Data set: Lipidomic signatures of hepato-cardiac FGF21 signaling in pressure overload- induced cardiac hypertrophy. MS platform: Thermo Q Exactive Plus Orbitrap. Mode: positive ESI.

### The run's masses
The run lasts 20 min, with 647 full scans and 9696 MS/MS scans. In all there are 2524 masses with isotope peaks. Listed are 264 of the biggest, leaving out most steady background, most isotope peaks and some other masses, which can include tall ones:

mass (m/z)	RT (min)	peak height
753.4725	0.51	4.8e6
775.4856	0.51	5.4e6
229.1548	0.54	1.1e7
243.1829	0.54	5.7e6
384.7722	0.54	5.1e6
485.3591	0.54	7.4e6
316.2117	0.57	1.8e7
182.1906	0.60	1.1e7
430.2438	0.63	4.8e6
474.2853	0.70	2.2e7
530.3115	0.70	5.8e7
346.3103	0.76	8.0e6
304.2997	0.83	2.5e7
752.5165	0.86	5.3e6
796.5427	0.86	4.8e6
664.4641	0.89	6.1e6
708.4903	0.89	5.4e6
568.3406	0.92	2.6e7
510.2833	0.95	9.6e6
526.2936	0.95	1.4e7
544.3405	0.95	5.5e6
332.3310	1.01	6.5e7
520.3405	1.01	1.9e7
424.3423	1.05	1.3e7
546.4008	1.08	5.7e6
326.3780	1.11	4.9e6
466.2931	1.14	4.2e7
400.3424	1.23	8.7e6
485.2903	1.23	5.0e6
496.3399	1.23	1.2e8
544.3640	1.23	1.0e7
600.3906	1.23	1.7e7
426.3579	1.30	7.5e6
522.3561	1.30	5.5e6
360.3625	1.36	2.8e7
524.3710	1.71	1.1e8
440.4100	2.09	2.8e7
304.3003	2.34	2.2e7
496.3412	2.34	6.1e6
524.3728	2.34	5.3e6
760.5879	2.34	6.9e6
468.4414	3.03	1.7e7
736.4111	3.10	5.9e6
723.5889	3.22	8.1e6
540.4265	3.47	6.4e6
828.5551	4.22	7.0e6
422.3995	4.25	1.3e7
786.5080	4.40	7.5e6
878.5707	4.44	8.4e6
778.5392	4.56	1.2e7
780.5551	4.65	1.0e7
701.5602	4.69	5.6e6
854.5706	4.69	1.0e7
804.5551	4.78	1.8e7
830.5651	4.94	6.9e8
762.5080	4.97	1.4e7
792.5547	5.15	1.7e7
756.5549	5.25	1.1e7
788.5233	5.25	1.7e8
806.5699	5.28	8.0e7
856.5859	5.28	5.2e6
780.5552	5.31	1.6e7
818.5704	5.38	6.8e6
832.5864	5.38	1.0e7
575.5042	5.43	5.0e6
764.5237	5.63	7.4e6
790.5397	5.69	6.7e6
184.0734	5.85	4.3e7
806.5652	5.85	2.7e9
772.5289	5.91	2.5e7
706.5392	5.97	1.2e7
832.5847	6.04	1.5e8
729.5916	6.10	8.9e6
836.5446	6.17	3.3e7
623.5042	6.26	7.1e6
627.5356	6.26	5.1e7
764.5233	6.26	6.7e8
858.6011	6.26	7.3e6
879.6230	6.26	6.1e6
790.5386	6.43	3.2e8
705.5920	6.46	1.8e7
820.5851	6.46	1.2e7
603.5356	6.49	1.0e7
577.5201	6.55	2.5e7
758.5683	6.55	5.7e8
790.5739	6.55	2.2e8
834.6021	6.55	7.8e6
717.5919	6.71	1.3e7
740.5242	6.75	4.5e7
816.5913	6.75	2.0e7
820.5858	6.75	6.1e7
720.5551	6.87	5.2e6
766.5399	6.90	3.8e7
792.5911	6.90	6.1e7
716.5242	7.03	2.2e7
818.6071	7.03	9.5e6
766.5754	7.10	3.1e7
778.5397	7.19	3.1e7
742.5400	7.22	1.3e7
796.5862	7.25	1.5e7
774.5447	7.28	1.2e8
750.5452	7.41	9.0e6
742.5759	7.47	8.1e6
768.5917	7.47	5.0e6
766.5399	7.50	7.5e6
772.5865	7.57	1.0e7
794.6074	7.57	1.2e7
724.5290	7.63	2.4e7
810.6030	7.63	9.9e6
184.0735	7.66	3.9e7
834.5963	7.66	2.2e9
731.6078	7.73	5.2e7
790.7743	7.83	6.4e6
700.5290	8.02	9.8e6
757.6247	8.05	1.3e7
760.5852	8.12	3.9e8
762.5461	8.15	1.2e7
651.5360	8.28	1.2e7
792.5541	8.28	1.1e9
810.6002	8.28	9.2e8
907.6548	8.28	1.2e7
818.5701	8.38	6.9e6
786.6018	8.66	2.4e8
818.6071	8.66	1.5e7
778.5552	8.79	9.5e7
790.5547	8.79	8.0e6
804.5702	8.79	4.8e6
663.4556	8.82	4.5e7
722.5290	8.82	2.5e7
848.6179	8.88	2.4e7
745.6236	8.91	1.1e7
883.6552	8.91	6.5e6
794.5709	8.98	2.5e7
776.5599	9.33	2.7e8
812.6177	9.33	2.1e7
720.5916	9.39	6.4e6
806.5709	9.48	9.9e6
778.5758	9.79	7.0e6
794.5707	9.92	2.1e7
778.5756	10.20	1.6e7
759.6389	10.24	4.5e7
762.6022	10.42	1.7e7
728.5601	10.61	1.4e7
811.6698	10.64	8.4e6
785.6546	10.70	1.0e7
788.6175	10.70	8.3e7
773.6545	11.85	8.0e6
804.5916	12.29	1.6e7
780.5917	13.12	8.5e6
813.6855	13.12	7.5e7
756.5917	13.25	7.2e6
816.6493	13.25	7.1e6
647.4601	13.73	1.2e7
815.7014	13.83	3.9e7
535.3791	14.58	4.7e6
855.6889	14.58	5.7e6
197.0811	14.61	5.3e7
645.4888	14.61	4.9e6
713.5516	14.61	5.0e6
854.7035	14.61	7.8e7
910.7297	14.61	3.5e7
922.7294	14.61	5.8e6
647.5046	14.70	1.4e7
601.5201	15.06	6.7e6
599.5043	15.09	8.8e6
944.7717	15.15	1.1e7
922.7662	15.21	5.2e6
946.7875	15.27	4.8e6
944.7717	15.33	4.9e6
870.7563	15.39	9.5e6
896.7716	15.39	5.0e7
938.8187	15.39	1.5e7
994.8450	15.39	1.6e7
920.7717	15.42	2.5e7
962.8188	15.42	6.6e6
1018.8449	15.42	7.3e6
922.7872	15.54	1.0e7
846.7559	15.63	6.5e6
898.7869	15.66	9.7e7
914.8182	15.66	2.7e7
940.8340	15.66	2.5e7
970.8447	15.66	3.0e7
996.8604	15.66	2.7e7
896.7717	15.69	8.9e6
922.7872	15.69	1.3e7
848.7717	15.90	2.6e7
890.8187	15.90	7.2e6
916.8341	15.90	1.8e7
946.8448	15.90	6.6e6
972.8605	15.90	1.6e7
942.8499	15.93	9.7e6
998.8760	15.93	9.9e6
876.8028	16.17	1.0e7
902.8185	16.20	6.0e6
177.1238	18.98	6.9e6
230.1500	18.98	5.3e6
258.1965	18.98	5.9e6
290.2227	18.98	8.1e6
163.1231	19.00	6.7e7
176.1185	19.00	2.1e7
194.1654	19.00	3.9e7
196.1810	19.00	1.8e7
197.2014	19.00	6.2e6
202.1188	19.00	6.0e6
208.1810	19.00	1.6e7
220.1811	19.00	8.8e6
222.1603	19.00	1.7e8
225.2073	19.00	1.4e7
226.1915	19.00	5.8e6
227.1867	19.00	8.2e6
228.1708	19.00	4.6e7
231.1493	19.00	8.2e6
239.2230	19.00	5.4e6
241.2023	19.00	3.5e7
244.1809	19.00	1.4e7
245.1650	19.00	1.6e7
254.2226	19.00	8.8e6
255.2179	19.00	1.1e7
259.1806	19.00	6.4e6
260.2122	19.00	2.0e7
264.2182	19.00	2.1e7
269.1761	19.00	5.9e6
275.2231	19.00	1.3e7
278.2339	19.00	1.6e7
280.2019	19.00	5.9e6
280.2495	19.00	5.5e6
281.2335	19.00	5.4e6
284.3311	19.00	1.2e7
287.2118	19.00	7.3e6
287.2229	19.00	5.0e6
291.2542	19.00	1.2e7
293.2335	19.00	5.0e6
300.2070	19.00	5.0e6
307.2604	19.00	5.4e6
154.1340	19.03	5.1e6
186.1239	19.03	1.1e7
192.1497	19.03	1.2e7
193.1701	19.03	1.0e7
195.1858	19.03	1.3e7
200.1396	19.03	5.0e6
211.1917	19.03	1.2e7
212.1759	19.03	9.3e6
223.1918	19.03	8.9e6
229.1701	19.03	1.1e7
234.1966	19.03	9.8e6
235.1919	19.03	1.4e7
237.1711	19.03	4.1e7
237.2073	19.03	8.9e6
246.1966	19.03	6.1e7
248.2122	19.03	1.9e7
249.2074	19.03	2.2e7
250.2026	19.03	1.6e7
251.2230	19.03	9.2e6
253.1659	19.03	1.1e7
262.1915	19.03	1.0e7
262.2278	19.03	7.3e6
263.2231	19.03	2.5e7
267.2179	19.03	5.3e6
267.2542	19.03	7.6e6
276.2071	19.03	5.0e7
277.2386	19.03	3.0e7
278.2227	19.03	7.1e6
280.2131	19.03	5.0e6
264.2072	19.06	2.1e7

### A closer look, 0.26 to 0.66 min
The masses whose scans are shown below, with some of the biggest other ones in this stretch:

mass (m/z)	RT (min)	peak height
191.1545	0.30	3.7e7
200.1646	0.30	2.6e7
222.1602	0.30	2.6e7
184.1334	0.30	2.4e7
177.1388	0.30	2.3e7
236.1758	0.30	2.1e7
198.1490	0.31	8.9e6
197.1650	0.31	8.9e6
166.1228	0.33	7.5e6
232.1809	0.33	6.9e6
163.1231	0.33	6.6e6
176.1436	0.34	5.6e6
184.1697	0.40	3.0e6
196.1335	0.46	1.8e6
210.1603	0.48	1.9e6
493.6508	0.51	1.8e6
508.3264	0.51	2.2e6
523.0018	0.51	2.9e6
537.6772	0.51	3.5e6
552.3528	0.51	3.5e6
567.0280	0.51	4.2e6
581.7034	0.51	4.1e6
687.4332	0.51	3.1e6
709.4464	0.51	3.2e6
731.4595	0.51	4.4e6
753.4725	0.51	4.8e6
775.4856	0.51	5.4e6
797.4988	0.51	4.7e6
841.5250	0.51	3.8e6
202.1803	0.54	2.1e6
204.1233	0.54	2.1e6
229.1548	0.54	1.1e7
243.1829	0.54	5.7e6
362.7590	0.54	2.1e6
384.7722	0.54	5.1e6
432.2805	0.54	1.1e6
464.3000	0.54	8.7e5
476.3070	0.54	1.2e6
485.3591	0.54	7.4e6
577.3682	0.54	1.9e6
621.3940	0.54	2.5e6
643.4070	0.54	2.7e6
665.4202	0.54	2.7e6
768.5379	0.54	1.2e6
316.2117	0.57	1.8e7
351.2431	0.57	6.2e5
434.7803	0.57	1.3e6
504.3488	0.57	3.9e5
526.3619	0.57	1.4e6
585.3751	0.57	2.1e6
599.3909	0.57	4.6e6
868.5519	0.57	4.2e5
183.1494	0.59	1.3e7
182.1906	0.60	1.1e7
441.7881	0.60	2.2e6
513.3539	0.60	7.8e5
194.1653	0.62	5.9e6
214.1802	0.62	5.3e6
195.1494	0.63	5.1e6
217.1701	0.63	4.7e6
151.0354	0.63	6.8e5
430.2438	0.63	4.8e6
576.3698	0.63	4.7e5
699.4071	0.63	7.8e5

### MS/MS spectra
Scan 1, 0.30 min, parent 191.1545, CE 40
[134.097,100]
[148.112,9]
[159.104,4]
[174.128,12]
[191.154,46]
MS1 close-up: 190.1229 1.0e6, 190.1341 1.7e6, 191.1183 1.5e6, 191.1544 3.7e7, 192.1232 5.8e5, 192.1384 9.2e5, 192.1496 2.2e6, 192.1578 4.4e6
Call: Composition C12H19N2+; not identified further. Estimated probability 0.99.
Peaks: 191.154 precursor; 174.128 C12H16N+ (loss of NH3); 148.112 C10H14N+ (loss of C2H5N)

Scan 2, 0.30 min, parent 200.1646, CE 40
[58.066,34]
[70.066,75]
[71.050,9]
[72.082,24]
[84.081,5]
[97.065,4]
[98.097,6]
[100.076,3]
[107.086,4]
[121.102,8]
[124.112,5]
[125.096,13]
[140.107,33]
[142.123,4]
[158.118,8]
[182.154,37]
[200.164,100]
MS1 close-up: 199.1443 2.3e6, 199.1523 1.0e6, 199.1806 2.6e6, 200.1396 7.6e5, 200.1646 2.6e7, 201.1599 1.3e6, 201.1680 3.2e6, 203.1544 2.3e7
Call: Composition C11H22NO2+; not identified further. Estimated probability 0.93.
Peaks: 200.164 precursor; 182.154 C11H20NO+ (loss of H2O); 158.118 C8H16NO2+ (loss of C3H6); 142.123 C8H16NO+ (loss of C3H6O); 140.107 C8H14NO+ (loss of C3H8O); 125.096 C8H13O+ (loss of C3H9NO); 124.112 C8H14N+ (loss of C3H8O2); 121.102 C9H13+; 107.086 C8H11+; 100.076 C5H10NO+; 98.097 C6H12N+; 97.065 C6H9O+; 84.081 C5H10N+; 72.082 C4H10N+; 71.050 C4H7O+; 70.066 C4H8N+; 58.066 C3H8N+

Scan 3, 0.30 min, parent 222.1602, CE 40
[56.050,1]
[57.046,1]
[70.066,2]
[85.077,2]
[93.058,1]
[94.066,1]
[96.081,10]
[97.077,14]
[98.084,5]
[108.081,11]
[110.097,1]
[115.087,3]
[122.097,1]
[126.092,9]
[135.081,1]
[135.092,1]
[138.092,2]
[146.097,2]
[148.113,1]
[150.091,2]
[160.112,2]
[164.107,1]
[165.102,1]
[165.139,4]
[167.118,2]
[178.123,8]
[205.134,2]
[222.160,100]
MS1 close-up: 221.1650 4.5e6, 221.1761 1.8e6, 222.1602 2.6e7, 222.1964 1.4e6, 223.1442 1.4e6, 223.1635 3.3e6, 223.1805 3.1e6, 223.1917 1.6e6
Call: Ion formula probably C12H20N3O+. Estimated probability 0.52.
Peaks: 222.160 precursor; 205.134 C12H17N2O+ (loss of NH3); 178.123 C11H16NO+ (loss of CH4N2); 167.118 C9H15N2O+ (loss of C3H5N); 165.139 C10H17N2+ (loss of C2H3NO); 165.102 C9H13N2O+ (loss of C3H7N); 164.107 C10H14NO+ (loss of C2H6N2); 160.112 C11H14N+ (loss of CH6N2O); 150.091 C9H12NO+ (loss of C3H8N2); 148.113 C10H14N+ (loss of C2H6N2O); 146.097 C10H12N+ (loss of C2H8N2O); 138.092 C8H12NO+ (loss of C4H8N2); 126.092 C7H12NO+ (loss of C5H8N2); 115.087 C5H11N2O+; 110.097 C7H12N+; 108.081 C7H10N+; 97.077 C5H9N2+; 96.081 C6H10N+; 94.066 C6H8N+; 85.077 C4H9N2+; 70.066 C4H8N+; 57.046 C2H5N2+; 56.050 C3H6N+

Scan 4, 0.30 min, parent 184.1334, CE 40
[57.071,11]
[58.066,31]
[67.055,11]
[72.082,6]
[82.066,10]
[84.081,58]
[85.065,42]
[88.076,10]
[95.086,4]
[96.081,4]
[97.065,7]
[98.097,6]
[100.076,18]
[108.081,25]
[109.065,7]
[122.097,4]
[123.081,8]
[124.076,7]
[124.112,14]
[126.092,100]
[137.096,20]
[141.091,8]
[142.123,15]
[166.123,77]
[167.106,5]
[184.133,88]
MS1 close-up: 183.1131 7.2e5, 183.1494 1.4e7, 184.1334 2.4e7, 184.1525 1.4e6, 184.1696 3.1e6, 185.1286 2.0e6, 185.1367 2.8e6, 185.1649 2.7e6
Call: Composition C10H18NO2+; not identified further. Estimated probability 0.99.
Peaks: 184.133 precursor; 166.123 C10H16NO+ (loss of H2O); 142.123 C8H16NO+ (loss of C2H2O); 141.091 C8H13O2+ (loss of C2H5N); 137.096 C9H13O+ (loss of CH5NO); 126.092 C7H12NO+ (loss of C3H6O); 124.112 C8H14N+ (loss of C2H4O2); 124.076 C7H10NO+ (loss of C3H8O); 123.081 C8H11O+ (loss of C2H7NO); 109.065 C7H9O+ (loss of C3H9NO); 108.081 C7H10N+ (loss of C3H8O2); 100.076 C5H10NO+ (loss of C5H8O); 98.097 C6H12N+ (loss of C4H6O2); 97.065 C6H9O+ (loss of C4H9NO); 96.081 C6H10N+ (loss of C4H8O2); 95.086 C7H11+ (loss of C3H7NO2); 88.076 C4H10NO+ (loss of C6H8O); 85.065 C5H9O+ (loss of C5H9NO); 84.081 C5H10N+; 82.066 C5H8N+; 72.082 C4H10N+; 67.055 C5H7+; 58.066 C3H8N+; 57.071 C4H9+

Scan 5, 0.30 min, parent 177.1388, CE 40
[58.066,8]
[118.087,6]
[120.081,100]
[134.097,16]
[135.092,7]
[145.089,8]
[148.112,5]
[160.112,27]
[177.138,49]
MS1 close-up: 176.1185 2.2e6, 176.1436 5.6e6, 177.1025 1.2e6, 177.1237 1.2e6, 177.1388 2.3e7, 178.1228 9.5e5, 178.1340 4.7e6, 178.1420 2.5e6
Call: Composition C11H17N2+; not identified further. Estimated probability 1.00.
Peaks: 177.138 precursor; 160.112 C11H14N+ (loss of NH3); 148.112 C10H14N+ (loss of CH3N); 58.066 C3H8N+

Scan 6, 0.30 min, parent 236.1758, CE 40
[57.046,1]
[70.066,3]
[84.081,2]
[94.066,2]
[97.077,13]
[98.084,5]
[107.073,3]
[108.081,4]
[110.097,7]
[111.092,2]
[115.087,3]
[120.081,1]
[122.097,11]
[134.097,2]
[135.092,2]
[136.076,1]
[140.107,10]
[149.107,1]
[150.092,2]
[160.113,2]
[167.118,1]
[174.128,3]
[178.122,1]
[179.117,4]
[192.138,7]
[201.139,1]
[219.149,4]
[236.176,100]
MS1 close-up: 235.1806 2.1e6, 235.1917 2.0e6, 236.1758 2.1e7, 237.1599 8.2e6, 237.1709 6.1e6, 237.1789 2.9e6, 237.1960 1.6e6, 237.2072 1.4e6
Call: Composition C13H22N3O+; not identified further. This ion alone may not settle the call. Estimated probability 0.97.
Peaks: 236.176 precursor; 201.139 C13H17N2+ (loss of H2O + NH3); 174.128 C12H16N+ (loss of CH6N2O); 167.118 C9H15N2O+ (loss of C4H7N); 160.113 C11H14N+ (loss of C2H8N2O); 150.092 C9H12NO+ (loss of C4H10N2); 149.107 C9H13N2+ (loss of C4H9NO); 140.107 C8H14NO+ (loss of C5H8N2); 136.076 C8H10NO+; 115.087 C5H11N2O+; 111.092 C6H11N2+; 110.097 C7H12N+; 108.081 C7H10N+; 107.073 C7H9N+•; 97.077 C5H9N2+; 94.066 C6H8N+; 84.081 C5H10N+; 70.066 C4H8N+; 57.046 C2H5N2+

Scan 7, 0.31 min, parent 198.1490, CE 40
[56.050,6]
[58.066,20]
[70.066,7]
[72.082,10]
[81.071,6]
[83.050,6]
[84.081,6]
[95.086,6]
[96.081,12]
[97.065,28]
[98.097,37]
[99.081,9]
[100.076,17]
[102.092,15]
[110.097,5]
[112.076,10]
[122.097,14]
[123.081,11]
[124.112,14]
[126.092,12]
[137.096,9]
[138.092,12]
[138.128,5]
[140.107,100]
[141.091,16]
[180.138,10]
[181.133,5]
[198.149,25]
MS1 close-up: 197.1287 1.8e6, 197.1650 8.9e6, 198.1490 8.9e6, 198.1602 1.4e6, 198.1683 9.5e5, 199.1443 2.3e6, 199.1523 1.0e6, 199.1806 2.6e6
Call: Composition C11H20NO2+; not identified further. Estimated probability 0.97.
Peaks: 198.149 precursor; 180.138 C11H18NO+ (loss of H2O); 141.091 C8H13O2+ (loss of C3H7N); 140.107 C8H14NO+ (loss of C3H6O); 138.128 C9H16N+ (loss of C2H4O2); 138.092 C8H12NO+ (loss of C3H8O); 137.096 C9H13O+ (loss of C2H7NO); 126.092 C7H12NO+ (loss of C4H8O); 124.112 C8H14N+ (loss of C3H6O2); 123.081 C8H11O+ (loss of C3H9NO); 112.076 C6H10NO+ (loss of C5H10O); 110.097 C7H12N+ (loss of C4H8O2); 102.092 C5H12NO+ (loss of C6H8O); 100.076 C5H10NO+ (loss of C6H10O); 99.081 C6H11O+ (loss of C5H9NO); 98.097 C6H12N+; 97.065 C6H9O+; 96.081 C6H10N+; 95.086 C7H11+; 84.081 C5H10N+; 83.050 C5H7O+; 81.071 C6H9+; 72.082 C4H10N+; 70.066 C4H8N+; 58.066 C3H8N+; 56.050 C3H6N+

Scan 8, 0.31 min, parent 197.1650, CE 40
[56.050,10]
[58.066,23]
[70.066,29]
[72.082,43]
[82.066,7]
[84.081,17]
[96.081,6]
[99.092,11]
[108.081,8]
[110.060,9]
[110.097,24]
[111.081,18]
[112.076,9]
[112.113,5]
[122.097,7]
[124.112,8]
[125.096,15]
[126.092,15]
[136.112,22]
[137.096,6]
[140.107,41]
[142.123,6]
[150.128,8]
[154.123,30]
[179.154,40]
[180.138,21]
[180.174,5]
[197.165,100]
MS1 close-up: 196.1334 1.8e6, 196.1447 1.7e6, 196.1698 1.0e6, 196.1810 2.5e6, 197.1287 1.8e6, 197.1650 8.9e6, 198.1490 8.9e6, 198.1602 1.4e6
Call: Composition C11H21N2O+; not identified further. Estimated probability 0.98.
Peaks: 197.165 precursor; 180.138 C11H18NO+ (loss of NH3); 179.154 C11H19N2+ (loss of H2O); 154.123 C9H16NO+ (loss of C2H5N); 150.128 C10H16N+ (loss of CH5NO); 142.123 C8H16NO+ (loss of C3H5N); 140.107 C8H14NO+ (loss of C3H7N); 137.096 C9H13O+ (loss of C2H8N2); 136.112 C9H14N+ (loss of C2H7NO); 126.092 C7H12NO+ (loss of C4H9N); 125.096 C8H13O+ (loss of C3H8N2); 124.112 C8H14N+ (loss of C3H7NO); 112.113 C7H14N+ (loss of C4H7NO); 112.076 C6H10NO+ (loss of C5H11N); 111.081 C7H11O+ (loss of C4H10N2); 110.097 C7H12N+ (loss of C4H9NO); 110.060 C6H8NO+ (loss of C5H13N); 108.081 C7H10N+ (loss of C4H11NO); 99.092 C5H11N2+ (loss of C6H10O); 96.081 C6H10N+; 84.081 C5H10N+; 82.066 C5H8N+; 72.082 C4H10N+; 70.066 C4H8N+; 58.066 C3H8N+; 56.050 C3H6N+

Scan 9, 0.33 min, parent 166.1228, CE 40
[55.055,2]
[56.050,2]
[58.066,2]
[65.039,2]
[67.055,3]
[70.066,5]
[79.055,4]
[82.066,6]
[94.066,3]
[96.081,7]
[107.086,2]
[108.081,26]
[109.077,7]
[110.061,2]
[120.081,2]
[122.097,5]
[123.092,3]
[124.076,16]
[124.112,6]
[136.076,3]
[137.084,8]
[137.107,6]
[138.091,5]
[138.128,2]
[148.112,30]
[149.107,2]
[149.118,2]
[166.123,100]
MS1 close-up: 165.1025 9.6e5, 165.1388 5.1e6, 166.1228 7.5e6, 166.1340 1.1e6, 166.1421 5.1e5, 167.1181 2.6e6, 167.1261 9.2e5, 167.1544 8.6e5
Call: Composition C10H16NO+; not identified further. Estimated probability 1.00.
Peaks: 166.123 precursor; 148.112 C10H14N+ (loss of H2O); 138.128 C9H16N+ (loss of CO); 138.091 C8H12NO+ (loss of C2H4); 137.084 C8H11NO+•; 136.076 C8H10NO+ (loss of C2H6); 124.112 C8H14N+ (loss of C2H2O); 124.076 C7H10NO+ (loss of C3H6); 110.061 C6H8NO+ (loss of C4H8); 108.081 C7H10N+ (loss of C3H6O); 107.086 C8H11+ (loss of C2H5NO); 96.081 C6H10N+ (loss of C4H6O); 94.066 C6H8N+ (loss of C4H8O); 82.066 C5H8N+ (loss of C5H8O); 79.055 C6H7+ (loss of C4H9NO); 70.066 C4H8N+ (loss of C6H8O); 67.055 C5H7+ (loss of C5H9NO); 65.039 C5H5+; 58.066 C3H8N+; 56.050 C3H6N+; 55.055 C4H7+

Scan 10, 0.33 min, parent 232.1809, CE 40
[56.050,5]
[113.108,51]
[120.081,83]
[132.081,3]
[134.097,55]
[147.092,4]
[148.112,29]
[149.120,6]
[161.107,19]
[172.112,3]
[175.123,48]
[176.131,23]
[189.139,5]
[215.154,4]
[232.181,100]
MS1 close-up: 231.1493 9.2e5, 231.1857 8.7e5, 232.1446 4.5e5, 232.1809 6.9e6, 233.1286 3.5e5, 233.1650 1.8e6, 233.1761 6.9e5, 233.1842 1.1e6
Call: Composition C14H22N3+; not identified further. This ion alone may not settle the call. Estimated probability 0.97.
Peaks: 232.181 precursor; 189.139 C12H17N2+ (loss of C2H5N); 176.131 C11H16N2+•; 161.107 C10H13N2+ (loss of C4H9N); 148.112 C10H14N+ (loss of C4H8N2); 147.092 C9H11N2+ (loss of C5H11N); 132.081 C9H10N+; 113.108 C6H13N2+; 56.050 C3H6N+

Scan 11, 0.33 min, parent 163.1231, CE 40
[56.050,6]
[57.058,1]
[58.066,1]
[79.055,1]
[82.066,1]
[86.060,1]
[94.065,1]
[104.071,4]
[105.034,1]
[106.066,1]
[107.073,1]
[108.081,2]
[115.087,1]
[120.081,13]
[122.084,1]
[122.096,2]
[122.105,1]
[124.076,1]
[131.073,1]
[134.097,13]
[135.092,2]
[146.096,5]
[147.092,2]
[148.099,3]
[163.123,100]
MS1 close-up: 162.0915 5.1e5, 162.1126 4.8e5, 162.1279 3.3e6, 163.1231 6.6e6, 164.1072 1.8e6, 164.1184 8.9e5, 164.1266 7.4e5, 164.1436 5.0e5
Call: Composition C10H15N2+; not identified further. Estimated probability 1.00.
Peaks: 163.123 precursor; 147.092 C9H11N2+ (loss of CH4); 146.096 C10H12N+ (loss of NH3); 108.081 C7H10N+ (loss of C3H5N); 106.066 C7H8N+ (loss of C3H7N); 94.065 C6H8N+ (loss of C4H7N); 82.066 C5H8N+ (loss of C5H7N); 79.055 C6H7+ (loss of C4H8N2); 58.066 C3H8N+; 56.050 C3H6N+

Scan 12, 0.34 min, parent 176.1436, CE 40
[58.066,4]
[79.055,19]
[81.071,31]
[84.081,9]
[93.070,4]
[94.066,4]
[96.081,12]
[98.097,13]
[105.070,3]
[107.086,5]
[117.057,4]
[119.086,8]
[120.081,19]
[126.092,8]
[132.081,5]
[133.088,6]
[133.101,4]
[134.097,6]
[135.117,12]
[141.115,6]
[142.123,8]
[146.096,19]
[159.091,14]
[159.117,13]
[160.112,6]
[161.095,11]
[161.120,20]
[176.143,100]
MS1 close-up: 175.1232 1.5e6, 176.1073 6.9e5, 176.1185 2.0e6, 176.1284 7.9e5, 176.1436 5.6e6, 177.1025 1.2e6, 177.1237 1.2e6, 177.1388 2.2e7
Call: Composition C12H18N+; not identified further. Estimated probability 0.95.
Peaks: 176.143 precursor; 161.120 C11H15N+•; 160.112 C11H14N+ (loss of CH4); 159.117 C12H15+ (loss of NH3); 146.096 C10H12N+ (loss of C2H6); 135.117 C10H15+ (loss of C2H3N); 132.081 C9H10N+ (loss of C3H8); 119.086 C9H11+ (loss of C3H7N); 107.086 C8H11+ (loss of C4H7N); 105.070 C8H9+ (loss of C4H9N); 98.097 C6H12N+ (loss of C6H6); 96.081 C6H10N+ (loss of C6H8); 94.066 C6H8N+ (loss of C6H10); 93.070 C7H9+ (loss of C5H9N); 84.081 C5H10N+ (loss of C7H8); 81.071 C6H9+ (loss of C6H9N); 79.055 C6H7+ (loss of C6H11N); 58.066 C3H8N+

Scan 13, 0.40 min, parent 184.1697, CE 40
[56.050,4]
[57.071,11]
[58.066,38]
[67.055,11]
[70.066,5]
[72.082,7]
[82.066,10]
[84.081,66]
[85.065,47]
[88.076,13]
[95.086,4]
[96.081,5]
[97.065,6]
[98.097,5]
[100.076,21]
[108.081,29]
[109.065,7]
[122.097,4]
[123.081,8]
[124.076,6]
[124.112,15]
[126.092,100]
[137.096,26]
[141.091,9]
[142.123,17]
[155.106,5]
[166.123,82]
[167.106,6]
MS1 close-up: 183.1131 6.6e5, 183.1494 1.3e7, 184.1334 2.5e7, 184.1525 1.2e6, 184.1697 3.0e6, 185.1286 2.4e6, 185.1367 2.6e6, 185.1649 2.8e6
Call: Composition C11H22NO+; not identified further. This ion alone may not settle the call. Estimated probability 0.92.
Peaks: 142.123 C8H16NO+ (loss of C3H6); 126.092 C7H12NO+ (loss of C4H10); 124.112 C8H14N+ (loss of C3H8O); 100.076 C5H10NO+ (loss of C6H12); 98.097 C6H12N+ (loss of C5H10O); 97.065 C6H9O+ (loss of C5H13N); 96.081 C6H10N+ (loss of C5H12O); 95.086 C7H11+ (loss of C4H11NO); 88.076 C4H10NO+ (loss of C7H12); 85.065 C5H9O+ (loss of C6H13N); 84.081 C5H10N+; 82.066 C5H8N+; 72.082 C4H10N+; 70.066 C4H8N+; 67.055 C5H7+; 58.066 C3H8N+; 57.071 C4H9+; 56.050 C3H6N+

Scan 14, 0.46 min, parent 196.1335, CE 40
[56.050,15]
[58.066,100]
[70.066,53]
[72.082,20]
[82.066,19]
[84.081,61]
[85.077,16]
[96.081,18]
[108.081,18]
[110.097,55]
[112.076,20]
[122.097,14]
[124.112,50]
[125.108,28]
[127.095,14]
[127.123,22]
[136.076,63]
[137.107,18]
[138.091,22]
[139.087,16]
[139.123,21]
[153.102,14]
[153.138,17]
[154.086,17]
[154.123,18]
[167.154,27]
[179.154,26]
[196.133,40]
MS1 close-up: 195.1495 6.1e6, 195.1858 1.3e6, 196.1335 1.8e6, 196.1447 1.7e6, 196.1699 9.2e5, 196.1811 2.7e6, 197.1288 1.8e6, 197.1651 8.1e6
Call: Composition C11H18NO2+; not identified further. Estimated probability 0.98.
Peaks: 196.133 precursor; 154.123 C9H16NO+ (loss of C2H2O); 154.086 C8H12NO2+ (loss of C3H6); 138.091 C8H12NO+ (loss of C3H6O); 136.076 C8H10NO+ (loss of C3H8O); 124.112 C8H14N+ (loss of C3H4O2); 112.076 C6H10NO+ (loss of C5H8O); 110.097 C7H12N+ (loss of C4H6O2); 108.081 C7H10N+ (loss of C4H8O2); 96.081 C6H10N+; 84.081 C5H10N+; 82.066 C5H8N+; 72.082 C4H10N+; 70.066 C4H8N+; 58.066 C3H8N+; 56.050 C3H6N+

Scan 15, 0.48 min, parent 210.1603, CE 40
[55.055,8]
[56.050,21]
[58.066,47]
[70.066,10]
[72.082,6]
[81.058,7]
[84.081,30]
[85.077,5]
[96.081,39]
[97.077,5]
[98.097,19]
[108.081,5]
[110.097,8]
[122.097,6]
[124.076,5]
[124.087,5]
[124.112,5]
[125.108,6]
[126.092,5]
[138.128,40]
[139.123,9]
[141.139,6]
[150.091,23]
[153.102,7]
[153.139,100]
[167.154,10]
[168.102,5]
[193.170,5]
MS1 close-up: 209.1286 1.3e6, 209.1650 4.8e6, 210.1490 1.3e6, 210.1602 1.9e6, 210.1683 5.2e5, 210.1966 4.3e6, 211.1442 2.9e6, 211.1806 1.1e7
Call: Composition C11H20N3O+; not identified further. This ion alone may not settle the call. Estimated probability 0.96.
Peaks: 167.154 C10H19N2+ (loss of HNCO); 153.139 C9H17N2+ (loss of C2H3NO); 150.091 C9H12NO+ (loss of C2H8N2); 141.139 C8H17N2+ (loss of C3H3NO); 139.123 C8H15N2+ (loss of C3H5NO); 138.128 C9H16N+ (loss of C2H4N2O); 126.092 C7H12NO+ (loss of C4H8N2); 125.108 C7H13N2+ (loss of C4H7NO); 124.112 C8H14N+ (loss of C3H6N2O); 124.087 C6H10N3+ (loss of C5H10O); 124.076 C7H10NO+ (loss of C4H10N2); 110.097 C7H12N+; 108.081 C7H10N+; 98.097 C6H12N+; 97.077 C5H9N2+; 96.081 C6H10N+; 85.077 C4H9N2+; 84.081 C5H10N+; 72.082 C4H10N+; 70.066 C4H8N+; 58.066 C3H8N+; 56.050 C3H6N+; 55.055 C4H7+

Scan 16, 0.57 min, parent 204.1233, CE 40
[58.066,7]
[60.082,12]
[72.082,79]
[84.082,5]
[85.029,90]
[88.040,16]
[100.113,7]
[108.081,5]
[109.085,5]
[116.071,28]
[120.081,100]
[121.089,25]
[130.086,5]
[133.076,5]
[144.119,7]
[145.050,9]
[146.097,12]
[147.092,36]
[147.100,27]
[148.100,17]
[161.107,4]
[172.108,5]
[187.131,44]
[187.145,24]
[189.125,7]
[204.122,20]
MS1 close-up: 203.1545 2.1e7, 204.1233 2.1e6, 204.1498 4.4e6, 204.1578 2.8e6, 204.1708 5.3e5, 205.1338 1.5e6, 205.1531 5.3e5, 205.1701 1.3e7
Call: Composition C9H18NO4+; not identified further. Estimated probability 0.99.
Peaks: 204.122 precursor; 145.050 C6H9O4+ (loss of C3H9N); 130.086 C6H12NO2+ (loss of C3H6O2); 121.089 C8H11N+•; 116.071 C5H10NO2+ (loss of C4H8O2); 108.081 C7H10N+; 100.113 C6H14N+; 88.040 C3H6NO2+; 85.029 C4H5O2+; 84.082 C5H10N+; 72.082 C4H10N+; 60.082 C3H10N+; 58.066 C3H8N+

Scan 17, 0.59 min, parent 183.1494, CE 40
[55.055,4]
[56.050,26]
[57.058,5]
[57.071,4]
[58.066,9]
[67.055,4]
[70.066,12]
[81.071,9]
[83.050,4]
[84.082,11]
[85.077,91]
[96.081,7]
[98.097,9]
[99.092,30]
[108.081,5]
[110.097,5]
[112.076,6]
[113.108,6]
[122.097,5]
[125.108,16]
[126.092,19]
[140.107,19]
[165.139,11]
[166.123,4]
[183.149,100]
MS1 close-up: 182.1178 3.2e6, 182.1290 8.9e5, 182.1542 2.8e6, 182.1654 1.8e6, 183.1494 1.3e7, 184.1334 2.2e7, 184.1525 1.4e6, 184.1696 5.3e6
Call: Composition C10H19N2O+; not identified further. Estimated probability 0.95.
Peaks: 183.149 precursor; 166.123 C10H16NO+ (loss of NH3); 165.139 C10H17N2+ (loss of H2O); 140.107 C8H14NO+ (loss of C2H5N); 126.092 C7H12NO+ (loss of C3H7N); 125.108 C7H13N2+ (loss of C3H6O); 113.108 C6H13N2+ (loss of C4H6O); 112.076 C6H10NO+ (loss of C4H9N); 110.097 C7H12N+ (loss of C3H7NO); 108.081 C7H10N+ (loss of C3H9NO); 99.092 C5H11N2+ (loss of C5H8O); 98.097 C6H12N+ (loss of C4H7NO); 96.081 C6H10N+ (loss of C4H9NO); 85.077 C4H9N2+ (loss of C6H10O); 84.082 C5H10N+ (loss of C5H9NO); 83.050 C5H7O+; 81.071 C6H9+; 70.066 C4H8N+; 67.055 C5H7+; 58.066 C3H8N+; 57.071 C4H9+; 56.050 C3H6N+; 55.055 C4H7+

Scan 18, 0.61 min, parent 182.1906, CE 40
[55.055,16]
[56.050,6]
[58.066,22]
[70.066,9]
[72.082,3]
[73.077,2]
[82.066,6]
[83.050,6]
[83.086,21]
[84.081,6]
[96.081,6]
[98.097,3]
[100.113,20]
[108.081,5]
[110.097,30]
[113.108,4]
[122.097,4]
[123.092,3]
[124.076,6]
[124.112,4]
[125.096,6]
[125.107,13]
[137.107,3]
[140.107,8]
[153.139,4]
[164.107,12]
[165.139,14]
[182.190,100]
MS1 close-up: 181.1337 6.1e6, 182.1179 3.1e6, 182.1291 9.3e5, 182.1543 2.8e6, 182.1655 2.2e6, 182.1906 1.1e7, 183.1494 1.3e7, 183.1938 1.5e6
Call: Composition C12H24N+; not identified further. Estimated probability 0.98.
Peaks: 182.190 precursor; 124.112 C8H14N+ (loss of C4H10); 110.097 C7H12N+ (loss of C5H12); 100.113 C6H14N+ (loss of C6H10); 98.097 C6H12N+ (loss of C6H12); 96.081 C6H10N+ (loss of C6H14); 84.081 C5H10N+ (loss of C7H14); 83.086 C6H11+ (loss of C6H13N); 82.066 C5H8N+; 72.082 C4H10N+; 70.066 C4H8N+; 58.066 C3H8N+; 56.050 C3H6N+; 55.055 C4H7+

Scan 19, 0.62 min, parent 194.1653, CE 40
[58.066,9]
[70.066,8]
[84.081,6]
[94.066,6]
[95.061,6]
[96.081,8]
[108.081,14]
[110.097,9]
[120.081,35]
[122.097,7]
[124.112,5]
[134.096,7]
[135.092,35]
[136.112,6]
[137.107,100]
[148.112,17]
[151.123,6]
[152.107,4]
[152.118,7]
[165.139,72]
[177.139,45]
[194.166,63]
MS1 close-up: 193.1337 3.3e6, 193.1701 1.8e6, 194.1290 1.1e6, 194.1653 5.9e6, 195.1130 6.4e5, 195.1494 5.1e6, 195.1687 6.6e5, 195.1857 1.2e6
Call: Composition C11H20N3+; not identified further. Estimated probability 0.99.
Peaks: 194.166 precursor; 165.139 C10H17N2+ (loss of CH3N); 152.118 C8H14N3+ (loss of C3H6); 148.112 C10H14N+ (loss of CH6N2); 137.107 C8H13N2+ (loss of C3H7N); 136.112 C9H14N+ (loss of C2H6N2); 124.112 C8H14N+ (loss of C3H6N2); 110.097 C7H12N+ (loss of C4H8N2); 108.081 C7H10N+ (loss of C4H10N2); 96.081 C6H10N+ (loss of C5H10N2); 95.061 C5H7N2+ (loss of C6H13N); 94.066 C6H8N+; 84.081 C5H10N+; 70.066 C4H8N+; 58.066 C3H8N+

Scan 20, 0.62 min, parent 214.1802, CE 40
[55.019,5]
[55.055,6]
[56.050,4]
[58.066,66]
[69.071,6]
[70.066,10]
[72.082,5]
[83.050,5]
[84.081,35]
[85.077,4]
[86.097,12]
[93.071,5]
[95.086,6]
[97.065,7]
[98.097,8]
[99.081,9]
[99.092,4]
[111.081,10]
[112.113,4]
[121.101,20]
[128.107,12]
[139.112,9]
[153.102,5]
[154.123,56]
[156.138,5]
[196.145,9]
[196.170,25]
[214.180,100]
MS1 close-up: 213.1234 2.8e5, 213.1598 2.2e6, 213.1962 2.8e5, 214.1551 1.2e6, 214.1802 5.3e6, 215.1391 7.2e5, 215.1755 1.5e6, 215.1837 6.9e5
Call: Composition C12H24NO2+; not identified further. Estimated probability 0.99.
Peaks: 214.180 precursor; 196.170 C12H22NO+ (loss of H2O); 156.138 C9H18NO+ (loss of C3H6O); 154.123 C9H16NO+ (loss of C3H8O); 139.112 C9H15O+ (loss of C3H9NO); 128.107 C7H14NO+ (loss of C5H10O); 121.101 C9H13+; 112.113 C7H14N+; 111.081 C7H11O+; 99.081 C6H11O+; 98.097 C6H12N+; 97.065 C6H9O+; 95.086 C7H11+; 93.071 C7H9+; 86.097 C5H12N+; 84.081 C5H10N+; 83.050 C5H7O+; 72.082 C4H10N+; 70.066 C4H8N+; 69.071 C5H9+; 58.066 C3H8N+; 56.050 C3H6N+; 55.055 C4H7+; 55.019 C3H3O+

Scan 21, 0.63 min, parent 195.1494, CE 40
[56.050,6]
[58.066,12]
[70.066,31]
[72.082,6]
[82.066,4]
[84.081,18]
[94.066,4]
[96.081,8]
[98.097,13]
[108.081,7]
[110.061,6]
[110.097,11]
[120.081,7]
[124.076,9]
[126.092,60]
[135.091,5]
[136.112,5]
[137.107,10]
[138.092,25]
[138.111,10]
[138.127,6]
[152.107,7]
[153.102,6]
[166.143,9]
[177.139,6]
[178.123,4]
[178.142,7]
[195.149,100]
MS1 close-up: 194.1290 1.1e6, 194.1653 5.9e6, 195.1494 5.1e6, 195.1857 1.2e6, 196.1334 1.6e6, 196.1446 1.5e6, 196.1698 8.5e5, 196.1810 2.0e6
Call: Composition C11H19N2O+; not identified further. Estimated probability 0.99.
Peaks: 195.149 precursor; 177.139 C11H17N2+ (loss of H2O); 152.107 C9H14NO+ (loss of C2H5N); 138.092 C8H12NO+ (loss of C3H7N); 137.107 C8H13N2+ (loss of C3H6O); 136.112 C9H14N+ (loss of C2H5NO); 126.092 C7H12NO+ (loss of C4H7N); 124.076 C7H10NO+ (loss of C4H9N); 110.097 C7H12N+ (loss of C4H7NO); 110.061 C6H8NO+ (loss of C5H11N); 108.081 C7H10N+ (loss of C4H9NO); 98.097 C6H12N+ (loss of C5H7NO); 96.081 C6H10N+ (loss of C5H9NO); 94.066 C6H8N+; 84.081 C5H10N+; 82.066 C5H8N+; 72.082 C4H10N+; 70.066 C4H8N+; 58.066 C3H8N+; 56.050 C3H6N+

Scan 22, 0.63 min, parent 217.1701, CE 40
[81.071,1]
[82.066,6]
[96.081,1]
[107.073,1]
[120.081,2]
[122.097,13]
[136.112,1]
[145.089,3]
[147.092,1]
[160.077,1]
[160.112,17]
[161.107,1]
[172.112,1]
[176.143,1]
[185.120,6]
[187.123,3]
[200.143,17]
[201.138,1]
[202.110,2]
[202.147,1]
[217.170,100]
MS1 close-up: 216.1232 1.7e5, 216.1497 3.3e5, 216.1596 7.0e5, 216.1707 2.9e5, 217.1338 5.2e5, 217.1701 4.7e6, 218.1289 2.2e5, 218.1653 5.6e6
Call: Composition C14H21N2+; not identified further. This ion alone may not settle the call. Estimated probability 0.93.
Peaks: 217.170 precursor; 172.112 C12H14N+ (loss of C2H7N); 160.112 C11H14N+ (loss of C3H7N); 145.089 C10H11N+•; 136.112 C9H14N+ (loss of C5H7N); 96.081 C6H10N+; 82.066 C5H8N+; 81.071 C6H9+

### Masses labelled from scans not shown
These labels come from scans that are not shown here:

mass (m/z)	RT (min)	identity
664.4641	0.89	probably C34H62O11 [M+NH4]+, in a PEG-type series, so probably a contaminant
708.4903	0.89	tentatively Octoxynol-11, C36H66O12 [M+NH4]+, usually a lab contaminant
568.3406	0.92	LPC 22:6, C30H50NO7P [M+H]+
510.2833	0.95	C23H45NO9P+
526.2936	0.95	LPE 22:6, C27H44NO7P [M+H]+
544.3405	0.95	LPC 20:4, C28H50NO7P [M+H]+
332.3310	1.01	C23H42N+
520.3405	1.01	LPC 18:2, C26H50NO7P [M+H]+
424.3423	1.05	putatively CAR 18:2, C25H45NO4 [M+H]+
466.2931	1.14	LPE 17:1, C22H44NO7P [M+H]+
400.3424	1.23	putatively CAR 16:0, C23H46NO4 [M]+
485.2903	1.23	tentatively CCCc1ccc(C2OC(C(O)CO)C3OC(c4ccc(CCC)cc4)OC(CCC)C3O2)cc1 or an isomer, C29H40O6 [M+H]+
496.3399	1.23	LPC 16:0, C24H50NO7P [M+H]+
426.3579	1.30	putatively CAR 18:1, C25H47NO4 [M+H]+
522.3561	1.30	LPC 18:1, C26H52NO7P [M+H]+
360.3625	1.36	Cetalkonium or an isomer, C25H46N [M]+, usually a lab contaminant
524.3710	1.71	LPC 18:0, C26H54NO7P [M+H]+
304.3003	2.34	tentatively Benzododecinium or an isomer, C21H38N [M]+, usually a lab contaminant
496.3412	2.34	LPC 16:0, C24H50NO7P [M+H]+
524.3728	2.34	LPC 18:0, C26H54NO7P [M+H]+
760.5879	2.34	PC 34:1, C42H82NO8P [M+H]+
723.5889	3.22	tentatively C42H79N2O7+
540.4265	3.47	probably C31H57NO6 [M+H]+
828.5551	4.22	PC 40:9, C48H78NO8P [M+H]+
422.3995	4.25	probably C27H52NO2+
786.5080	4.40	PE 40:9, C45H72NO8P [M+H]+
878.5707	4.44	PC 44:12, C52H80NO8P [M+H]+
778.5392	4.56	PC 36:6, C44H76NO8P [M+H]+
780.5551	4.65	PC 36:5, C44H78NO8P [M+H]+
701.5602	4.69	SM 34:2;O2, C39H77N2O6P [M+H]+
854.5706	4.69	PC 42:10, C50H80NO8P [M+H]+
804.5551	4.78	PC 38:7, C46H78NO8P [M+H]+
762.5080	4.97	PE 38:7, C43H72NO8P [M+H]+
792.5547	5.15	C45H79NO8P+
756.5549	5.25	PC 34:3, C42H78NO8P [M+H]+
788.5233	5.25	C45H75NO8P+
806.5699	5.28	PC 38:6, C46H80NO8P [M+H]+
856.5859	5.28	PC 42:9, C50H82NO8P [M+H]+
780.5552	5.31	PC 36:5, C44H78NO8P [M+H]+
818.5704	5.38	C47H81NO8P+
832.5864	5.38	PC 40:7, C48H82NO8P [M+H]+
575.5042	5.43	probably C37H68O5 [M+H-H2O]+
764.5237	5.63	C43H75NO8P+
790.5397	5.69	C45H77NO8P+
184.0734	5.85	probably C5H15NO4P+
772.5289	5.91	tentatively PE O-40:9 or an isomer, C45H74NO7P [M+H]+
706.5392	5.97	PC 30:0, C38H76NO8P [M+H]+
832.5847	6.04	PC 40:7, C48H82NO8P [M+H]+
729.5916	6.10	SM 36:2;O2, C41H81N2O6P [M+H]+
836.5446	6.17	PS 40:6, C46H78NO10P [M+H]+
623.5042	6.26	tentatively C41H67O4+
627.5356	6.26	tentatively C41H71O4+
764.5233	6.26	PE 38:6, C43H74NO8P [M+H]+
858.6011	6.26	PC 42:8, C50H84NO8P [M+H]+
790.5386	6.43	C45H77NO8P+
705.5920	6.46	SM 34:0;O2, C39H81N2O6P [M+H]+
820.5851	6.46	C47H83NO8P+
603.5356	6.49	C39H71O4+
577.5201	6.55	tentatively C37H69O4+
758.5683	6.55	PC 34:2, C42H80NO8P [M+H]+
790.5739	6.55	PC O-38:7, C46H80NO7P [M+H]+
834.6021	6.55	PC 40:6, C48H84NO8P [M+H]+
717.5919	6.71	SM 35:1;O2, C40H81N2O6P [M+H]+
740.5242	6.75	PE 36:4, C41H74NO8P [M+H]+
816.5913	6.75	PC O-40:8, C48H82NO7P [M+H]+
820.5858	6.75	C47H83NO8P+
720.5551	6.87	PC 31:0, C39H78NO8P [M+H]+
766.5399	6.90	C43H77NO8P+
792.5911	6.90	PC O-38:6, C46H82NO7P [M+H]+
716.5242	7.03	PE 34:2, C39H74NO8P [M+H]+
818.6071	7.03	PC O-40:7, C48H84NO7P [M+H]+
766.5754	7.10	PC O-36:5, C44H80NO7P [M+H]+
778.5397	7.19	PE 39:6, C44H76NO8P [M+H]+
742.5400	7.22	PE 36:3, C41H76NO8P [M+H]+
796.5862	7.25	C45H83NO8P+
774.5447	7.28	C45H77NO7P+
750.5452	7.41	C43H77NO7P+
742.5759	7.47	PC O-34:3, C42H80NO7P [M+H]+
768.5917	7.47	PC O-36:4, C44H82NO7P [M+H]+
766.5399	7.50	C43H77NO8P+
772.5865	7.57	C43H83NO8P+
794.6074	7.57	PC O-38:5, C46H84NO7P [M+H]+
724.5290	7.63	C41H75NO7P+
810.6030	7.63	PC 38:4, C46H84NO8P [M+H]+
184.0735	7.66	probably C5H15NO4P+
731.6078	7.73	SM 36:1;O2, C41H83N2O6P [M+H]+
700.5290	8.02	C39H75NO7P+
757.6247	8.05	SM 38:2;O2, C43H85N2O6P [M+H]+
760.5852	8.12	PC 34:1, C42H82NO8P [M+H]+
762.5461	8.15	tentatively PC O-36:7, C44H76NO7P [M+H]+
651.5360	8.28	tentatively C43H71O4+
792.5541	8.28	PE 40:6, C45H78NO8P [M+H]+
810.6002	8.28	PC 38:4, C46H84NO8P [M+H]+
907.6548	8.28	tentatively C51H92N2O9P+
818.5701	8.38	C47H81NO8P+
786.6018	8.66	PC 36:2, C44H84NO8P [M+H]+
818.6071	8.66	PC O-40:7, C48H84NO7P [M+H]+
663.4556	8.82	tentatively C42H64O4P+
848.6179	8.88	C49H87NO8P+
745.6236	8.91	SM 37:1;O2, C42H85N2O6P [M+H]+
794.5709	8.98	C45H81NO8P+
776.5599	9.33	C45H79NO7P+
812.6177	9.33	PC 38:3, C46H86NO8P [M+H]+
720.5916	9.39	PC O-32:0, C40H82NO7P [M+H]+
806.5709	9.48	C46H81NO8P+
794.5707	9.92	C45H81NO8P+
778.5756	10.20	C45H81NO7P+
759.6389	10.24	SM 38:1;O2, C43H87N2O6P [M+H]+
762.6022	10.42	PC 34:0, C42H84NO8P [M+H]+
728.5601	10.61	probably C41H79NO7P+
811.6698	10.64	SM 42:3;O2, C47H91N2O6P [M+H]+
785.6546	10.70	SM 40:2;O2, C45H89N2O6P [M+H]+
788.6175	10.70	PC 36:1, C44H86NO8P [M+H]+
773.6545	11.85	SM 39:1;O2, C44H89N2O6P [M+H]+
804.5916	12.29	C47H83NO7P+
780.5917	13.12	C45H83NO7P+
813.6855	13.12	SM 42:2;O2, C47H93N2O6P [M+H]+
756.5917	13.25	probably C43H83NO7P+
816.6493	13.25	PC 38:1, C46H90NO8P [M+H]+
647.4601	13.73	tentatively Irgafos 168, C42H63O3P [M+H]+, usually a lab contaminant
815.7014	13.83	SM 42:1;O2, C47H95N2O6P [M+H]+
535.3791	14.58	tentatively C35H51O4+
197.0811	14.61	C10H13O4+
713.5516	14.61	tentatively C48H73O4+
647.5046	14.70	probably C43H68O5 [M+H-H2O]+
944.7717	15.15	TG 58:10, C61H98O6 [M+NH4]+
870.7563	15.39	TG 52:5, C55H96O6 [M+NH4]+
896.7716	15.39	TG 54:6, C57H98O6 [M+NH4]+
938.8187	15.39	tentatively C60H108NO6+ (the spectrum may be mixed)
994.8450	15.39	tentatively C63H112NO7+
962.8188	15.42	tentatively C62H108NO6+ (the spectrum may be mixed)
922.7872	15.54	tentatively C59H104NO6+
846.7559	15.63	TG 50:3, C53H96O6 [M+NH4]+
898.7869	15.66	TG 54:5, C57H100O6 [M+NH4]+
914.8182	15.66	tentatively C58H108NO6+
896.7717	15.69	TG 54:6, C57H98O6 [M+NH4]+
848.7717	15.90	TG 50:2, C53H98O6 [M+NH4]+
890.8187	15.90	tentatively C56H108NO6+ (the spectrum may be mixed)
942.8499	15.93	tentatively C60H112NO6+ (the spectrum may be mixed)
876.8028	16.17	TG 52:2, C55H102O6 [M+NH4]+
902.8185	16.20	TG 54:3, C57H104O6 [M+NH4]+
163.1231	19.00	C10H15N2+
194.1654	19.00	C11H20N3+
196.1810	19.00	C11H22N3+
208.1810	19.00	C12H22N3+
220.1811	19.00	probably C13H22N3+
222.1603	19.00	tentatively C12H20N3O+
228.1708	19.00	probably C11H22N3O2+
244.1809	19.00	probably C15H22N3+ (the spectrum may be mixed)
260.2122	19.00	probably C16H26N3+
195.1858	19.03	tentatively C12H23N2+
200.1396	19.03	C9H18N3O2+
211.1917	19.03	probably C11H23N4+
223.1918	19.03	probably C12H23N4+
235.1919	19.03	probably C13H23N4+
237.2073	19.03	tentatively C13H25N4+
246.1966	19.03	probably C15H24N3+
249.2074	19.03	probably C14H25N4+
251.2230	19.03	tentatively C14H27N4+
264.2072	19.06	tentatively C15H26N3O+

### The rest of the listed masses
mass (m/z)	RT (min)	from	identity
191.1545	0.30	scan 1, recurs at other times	C12H19N2+ (perhaps background, or a peak's tail)
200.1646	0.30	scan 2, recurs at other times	C11H22NO2+ (perhaps background, or a peak's tail)
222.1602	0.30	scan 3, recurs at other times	tentatively C12H20N3O+ (perhaps background, or a peak's tail)
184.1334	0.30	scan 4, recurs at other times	C10H18NO2+ (perhaps background, or a peak's tail)
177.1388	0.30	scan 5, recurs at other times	C11H17N2+ (perhaps background, or a peak's tail)
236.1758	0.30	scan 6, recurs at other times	probably C13H22N3O+ (perhaps background, or a peak's tail)
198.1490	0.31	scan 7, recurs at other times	C11H20NO2+ (perhaps background, or a peak's tail)
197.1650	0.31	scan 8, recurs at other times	C11H21N2O+ (perhaps background, or a peak's tail)
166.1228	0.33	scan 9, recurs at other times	C10H16NO+ (perhaps background, or a peak's tail)
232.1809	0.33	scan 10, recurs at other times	probably C14H22N3+ (perhaps background, or a peak's tail)
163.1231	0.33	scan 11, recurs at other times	C10H15N2+ (perhaps background, or a peak's tail)
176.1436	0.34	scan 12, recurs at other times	C12H18N+ (perhaps background, or a peak's tail)
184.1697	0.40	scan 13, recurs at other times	probably C11H22NO+ (perhaps background, or a peak's tail)
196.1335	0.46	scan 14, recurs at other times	C11H18NO2+ (perhaps background, or a peak's tail)
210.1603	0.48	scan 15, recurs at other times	probably C11H20N3O+ (perhaps background, or a peak's tail)
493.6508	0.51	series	likely an ethoxylated polymer, in a series 44.026 Da apart in neutral mass
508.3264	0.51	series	likely an ethoxylated polymer, in a series 44.026 Da apart in neutral mass
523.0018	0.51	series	likely an ethoxylated polymer, in a series 44.026 Da apart in neutral mass
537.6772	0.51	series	likely an ethoxylated polymer, in a series 44.026 Da apart in neutral mass
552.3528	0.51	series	likely an ethoxylated polymer, in a series 44.026 Da apart in neutral mass
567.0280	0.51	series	likely an ethoxylated polymer, in a series 44.026 Da apart in neutral mass
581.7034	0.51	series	likely an ethoxylated polymer, in a series 44.026 Da apart in neutral mass
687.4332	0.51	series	likely an ethoxylated polymer, in a series 44.026 Da apart in neutral mass
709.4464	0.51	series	likely an ethoxylated polymer, in a series 44.026 Da apart in neutral mass
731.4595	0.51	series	likely an ethoxylated polymer, in a series 44.026 Da apart in neutral mass
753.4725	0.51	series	likely an ethoxylated polymer, in a series 44.026 Da apart in neutral mass
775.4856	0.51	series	likely an ethoxylated polymer, in a series 44.026 Da apart in neutral mass
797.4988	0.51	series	likely an ethoxylated polymer, in a series 44.026 Da apart in neutral mass
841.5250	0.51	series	likely an ethoxylated polymer, in a series 44.026 Da apart in neutral mass
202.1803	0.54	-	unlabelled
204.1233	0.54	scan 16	C9H18NO4+
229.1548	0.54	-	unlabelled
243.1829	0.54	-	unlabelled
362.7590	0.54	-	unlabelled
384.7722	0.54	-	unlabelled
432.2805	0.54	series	likely an ethoxylated polymer, in a series 44.026 Da apart in neutral mass
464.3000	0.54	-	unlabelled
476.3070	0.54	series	likely an ethoxylated polymer, in a series 44.026 Da apart in neutral mass
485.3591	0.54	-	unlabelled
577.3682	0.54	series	likely an ethoxylated polymer, in a series 44.026 Da apart in neutral mass
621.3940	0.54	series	likely an ethoxylated polymer, in a series 44.026 Da apart in neutral mass
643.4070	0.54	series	likely an ethoxylated polymer, in a series 44.026 Da apart in neutral mass
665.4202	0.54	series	likely an ethoxylated polymer, in a series 44.026 Da apart in neutral mass
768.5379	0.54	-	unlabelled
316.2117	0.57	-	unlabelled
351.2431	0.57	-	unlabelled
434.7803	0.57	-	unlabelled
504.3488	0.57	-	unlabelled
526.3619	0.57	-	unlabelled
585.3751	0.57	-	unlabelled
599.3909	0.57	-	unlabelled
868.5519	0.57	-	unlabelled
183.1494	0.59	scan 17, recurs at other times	C10H19N2O+ (perhaps background, or a peak's tail)
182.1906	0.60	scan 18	C12H24N+
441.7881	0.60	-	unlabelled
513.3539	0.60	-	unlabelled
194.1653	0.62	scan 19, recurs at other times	C11H20N3+ (perhaps background, or a peak's tail)
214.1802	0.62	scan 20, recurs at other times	C12H24NO2+ (perhaps background, or a peak's tail)
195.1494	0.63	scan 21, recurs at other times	C11H19N2O+ (perhaps background, or a peak's tail)
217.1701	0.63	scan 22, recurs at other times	probably C14H21N2+ (perhaps background, or a peak's tail)
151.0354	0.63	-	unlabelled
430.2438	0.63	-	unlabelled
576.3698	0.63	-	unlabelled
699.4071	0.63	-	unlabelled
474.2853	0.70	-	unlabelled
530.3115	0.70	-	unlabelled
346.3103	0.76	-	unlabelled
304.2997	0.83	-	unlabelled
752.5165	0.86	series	likely an ethoxylated polymer, in a series 44.026 Da apart in neutral mass
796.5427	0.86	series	likely an ethoxylated polymer, in a series 44.026 Da apart in neutral mass
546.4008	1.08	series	likely an ethoxylated polymer, in a series 44.026 Da apart in neutral mass
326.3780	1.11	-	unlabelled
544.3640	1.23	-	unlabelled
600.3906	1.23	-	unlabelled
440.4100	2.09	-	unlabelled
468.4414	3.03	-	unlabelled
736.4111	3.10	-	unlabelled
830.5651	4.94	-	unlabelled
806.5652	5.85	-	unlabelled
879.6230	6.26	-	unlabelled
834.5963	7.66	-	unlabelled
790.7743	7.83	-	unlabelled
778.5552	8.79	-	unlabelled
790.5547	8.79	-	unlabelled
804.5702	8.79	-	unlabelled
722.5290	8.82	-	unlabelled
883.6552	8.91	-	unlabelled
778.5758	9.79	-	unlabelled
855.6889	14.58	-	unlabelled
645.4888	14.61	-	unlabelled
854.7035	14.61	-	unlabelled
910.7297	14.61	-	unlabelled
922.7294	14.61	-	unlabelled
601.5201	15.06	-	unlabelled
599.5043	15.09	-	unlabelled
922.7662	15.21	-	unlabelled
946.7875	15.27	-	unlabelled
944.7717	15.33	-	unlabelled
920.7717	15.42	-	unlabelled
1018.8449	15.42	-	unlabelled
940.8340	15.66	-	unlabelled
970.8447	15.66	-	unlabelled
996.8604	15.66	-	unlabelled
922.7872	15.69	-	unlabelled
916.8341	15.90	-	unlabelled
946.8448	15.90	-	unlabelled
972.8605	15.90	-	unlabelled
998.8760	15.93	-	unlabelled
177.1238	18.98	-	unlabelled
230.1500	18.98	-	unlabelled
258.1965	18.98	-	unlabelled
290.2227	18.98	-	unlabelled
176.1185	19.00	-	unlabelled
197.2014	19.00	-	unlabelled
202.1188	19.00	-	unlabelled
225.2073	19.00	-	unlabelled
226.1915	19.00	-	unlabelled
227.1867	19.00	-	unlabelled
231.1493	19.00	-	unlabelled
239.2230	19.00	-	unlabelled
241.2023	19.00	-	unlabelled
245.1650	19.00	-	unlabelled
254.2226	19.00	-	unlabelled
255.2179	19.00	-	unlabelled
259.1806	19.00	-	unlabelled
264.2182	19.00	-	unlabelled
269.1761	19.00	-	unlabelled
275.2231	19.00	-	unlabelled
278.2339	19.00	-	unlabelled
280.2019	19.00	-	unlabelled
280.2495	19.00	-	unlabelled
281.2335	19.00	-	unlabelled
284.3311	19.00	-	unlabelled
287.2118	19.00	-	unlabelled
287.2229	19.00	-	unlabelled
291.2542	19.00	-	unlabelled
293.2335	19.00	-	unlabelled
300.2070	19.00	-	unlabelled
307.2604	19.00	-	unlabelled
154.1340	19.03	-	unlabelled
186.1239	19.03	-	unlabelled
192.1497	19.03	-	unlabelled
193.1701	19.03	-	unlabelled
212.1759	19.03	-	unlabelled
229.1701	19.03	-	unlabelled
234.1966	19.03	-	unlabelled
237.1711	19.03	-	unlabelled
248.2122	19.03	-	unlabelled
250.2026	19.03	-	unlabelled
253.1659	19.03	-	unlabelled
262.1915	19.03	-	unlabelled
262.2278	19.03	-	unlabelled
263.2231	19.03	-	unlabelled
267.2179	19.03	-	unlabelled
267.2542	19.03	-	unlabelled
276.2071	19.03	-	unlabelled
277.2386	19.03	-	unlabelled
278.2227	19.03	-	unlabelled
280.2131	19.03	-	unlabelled